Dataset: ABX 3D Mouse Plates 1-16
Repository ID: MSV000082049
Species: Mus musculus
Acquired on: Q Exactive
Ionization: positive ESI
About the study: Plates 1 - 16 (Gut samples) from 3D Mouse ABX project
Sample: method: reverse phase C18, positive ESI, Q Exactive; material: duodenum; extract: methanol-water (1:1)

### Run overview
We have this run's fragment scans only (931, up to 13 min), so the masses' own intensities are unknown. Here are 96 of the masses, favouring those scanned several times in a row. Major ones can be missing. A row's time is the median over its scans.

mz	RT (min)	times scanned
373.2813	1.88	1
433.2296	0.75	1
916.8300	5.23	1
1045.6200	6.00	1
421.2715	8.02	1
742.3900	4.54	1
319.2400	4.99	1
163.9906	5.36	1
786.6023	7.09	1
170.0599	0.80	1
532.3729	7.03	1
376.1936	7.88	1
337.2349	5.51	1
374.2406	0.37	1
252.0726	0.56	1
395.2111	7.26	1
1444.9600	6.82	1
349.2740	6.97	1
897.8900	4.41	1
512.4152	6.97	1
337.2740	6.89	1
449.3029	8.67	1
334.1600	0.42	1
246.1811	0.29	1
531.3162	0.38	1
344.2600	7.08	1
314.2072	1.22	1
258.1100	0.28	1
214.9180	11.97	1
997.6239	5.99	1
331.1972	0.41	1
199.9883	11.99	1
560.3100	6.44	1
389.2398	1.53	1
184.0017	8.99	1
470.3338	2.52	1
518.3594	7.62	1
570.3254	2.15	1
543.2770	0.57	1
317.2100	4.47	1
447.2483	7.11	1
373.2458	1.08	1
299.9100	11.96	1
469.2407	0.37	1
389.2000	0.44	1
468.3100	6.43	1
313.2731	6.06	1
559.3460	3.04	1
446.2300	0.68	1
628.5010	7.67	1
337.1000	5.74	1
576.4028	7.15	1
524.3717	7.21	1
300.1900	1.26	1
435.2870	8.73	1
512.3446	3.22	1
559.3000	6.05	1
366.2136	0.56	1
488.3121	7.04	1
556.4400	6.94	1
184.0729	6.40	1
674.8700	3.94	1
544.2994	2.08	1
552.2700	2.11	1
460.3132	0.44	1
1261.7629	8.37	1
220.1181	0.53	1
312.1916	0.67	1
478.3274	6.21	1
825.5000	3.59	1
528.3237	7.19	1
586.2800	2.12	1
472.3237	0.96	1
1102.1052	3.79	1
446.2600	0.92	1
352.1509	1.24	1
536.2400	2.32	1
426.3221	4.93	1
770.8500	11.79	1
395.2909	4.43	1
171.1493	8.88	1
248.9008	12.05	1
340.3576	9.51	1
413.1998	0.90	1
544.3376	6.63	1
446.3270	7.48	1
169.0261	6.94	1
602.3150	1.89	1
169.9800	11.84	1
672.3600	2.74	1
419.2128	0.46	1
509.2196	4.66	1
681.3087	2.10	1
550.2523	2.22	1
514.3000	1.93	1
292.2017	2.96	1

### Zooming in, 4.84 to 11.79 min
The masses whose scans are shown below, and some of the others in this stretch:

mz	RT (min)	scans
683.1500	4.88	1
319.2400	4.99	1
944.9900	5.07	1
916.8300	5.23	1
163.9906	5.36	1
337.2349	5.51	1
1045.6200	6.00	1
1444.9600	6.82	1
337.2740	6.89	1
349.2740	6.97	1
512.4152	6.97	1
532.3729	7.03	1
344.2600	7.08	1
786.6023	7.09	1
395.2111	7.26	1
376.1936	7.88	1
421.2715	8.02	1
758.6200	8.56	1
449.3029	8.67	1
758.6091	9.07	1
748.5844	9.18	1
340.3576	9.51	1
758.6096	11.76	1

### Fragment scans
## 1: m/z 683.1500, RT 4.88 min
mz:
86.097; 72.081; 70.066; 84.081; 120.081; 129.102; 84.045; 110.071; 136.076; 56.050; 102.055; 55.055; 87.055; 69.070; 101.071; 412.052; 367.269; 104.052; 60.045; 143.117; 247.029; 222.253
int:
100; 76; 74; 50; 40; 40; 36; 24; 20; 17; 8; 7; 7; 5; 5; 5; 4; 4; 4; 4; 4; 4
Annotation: Low-mass fragments fit 136.076 C8H10NO+, 120.081 C8H10N+, 110.071 C5H8N3+, 102.055 C4H8NO2+, 101.071 C4H9N2O+, 87.055 C3H7N2O+, 86.097 C5H12N+, 84.081 C5H10N+, 84.045 C4H6NO+, 72.081 C4H10N+, 70.066 C4H8N+, 69.070 C5H9+, 56.050 C3H6N+, 55.055 C4H7+. Formula: undetermined. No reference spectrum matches.

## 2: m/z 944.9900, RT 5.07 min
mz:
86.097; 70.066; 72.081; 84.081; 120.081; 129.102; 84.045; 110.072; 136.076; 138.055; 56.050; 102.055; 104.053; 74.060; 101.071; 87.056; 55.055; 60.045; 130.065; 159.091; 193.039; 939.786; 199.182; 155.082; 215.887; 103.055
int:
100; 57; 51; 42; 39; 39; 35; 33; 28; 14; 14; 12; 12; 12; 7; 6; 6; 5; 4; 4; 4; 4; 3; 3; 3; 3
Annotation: Low-mass fragments fit 138.055 C7H8NO2+, 136.076 C8H10NO+, 120.081 C8H10N+, 110.072 C5H8N3+, 102.055 C4H8NO2+, 101.071 C4H9N2O+, 87.056 C3H7N2O+, 86.097 C5H12N+, 84.081 C5H10N+, 84.045 C4H6NO+, 74.060 C3H8NO+, 72.081 C4H10N+, 70.066 C4H8N+, 60.045 C2H6NO+, 56.050 C3H6N+, 55.055 C4H7+. Formula: undetermined. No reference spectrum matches.

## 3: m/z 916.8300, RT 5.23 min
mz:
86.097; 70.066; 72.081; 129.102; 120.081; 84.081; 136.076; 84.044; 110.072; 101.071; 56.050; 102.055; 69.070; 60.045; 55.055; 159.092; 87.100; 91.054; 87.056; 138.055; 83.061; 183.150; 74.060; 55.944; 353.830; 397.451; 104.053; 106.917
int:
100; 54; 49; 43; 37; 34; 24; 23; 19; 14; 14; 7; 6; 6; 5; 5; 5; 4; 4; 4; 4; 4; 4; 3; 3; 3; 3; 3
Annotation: Low-mass fragments fit 136.076 C8H10NO+, 120.081 C8H10N+, 110.072 C5H8N3+, 102.055 C4H8NO2+, 101.071 C4H9N2O+, 86.097 C5H12N+, 84.081 C5H10N+, 84.044 C4H6NO+, 72.081 C4H10N+, 70.066 C4H8N+, 69.070 C5H9+, 60.045 C2H6NO+, 56.050 C3H6N+. Formula: undetermined. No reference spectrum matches.

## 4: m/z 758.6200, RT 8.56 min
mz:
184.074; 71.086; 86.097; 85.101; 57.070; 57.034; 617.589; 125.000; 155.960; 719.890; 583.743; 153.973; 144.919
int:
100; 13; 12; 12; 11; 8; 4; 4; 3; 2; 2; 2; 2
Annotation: Low-mass fragments fit 86.097 C5H12N+, 85.101 C6H13+, 71.086 C5H11+, 57.070 C4H9+, 57.034 C3H5O+. Ranked ion formulas (unconfirmed): C47H85NO4P+ 0.23. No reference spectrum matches.

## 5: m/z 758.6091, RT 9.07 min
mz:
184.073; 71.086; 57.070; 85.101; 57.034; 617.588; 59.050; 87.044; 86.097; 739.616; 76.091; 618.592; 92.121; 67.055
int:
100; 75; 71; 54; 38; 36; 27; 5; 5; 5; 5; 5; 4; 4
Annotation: The ion is best explained as C43H85NO7P+.
Annotated peaks:
57.034 C3H5O+
57.070 C4H9+
59.050 C3H7O+
71.086 C5H11+
85.101 C6H13+
87.044 C4H7O2+
184.073 C5H15NO4P+
617.588 C41H77O3+

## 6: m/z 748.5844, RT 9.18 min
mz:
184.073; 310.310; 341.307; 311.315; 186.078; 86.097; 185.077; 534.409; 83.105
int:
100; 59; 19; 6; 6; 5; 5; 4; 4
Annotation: PC 33:0, C41H82NO8P, [M+H]+; phosphatidylcholine by its class-specific fragments.
Annotated peaks:
86.097 C5H12N+
184.073 C5H15NO4P+
310.310 C20H40NO+
341.307 C24H39N+•

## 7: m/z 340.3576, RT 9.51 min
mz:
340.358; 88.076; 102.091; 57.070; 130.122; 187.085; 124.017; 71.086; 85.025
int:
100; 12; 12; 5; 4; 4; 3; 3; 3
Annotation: C22H46NO+; most likely C22H45NO as [M+H]+. No structure assigned.
Possible structures for C22H45NO [M+H]+ (probability):
Docosanamide, CCCCCCCCCCCCCCCCCCCCCC(N)=O 0.10
4-octadecylmorpholine, CCCCCCCCCCCCCCCCCCN1CCOCC1 0.07
other 0.83
Annotated peaks:
57.070 C4H9+
71.086 C5H11+
88.076 C4H10NO+
102.091 C5H12NO+
130.122 C7H16NO+
340.358 precursor

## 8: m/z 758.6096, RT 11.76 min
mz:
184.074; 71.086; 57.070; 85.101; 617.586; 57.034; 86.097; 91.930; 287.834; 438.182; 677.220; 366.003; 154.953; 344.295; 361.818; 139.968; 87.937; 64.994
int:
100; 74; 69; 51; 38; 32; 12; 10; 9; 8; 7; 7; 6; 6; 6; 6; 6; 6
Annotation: Formula only (level 4): ion C43H85NO7P+; adduct uncertain.
Annotated peaks:
57.034 C3H5O+
57.070 C4H9+
71.086 C5H11+
85.101 C6H13+
86.097 C5H12N+
184.074 C5H15NO4P+
344.295 C23H38NO+
617.586 C41H77O3+

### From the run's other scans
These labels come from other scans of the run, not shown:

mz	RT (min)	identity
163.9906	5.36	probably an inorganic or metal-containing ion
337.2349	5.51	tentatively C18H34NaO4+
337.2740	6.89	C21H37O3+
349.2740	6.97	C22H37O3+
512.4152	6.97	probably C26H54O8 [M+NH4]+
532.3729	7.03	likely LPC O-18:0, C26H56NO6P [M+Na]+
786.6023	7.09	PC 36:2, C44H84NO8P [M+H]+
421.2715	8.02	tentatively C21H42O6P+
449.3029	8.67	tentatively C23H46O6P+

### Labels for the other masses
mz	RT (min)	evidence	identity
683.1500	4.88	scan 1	no label
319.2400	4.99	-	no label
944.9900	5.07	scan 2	no label
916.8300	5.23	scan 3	no label
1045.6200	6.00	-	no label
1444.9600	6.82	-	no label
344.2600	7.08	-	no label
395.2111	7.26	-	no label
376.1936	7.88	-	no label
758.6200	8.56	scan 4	no label
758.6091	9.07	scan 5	C43H85NO7P+
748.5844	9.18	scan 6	PC 33:0, C41H82NO8P [M+H]+
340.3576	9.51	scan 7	probably C22H45NO [M+H]+
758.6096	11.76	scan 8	C43H85NO7P+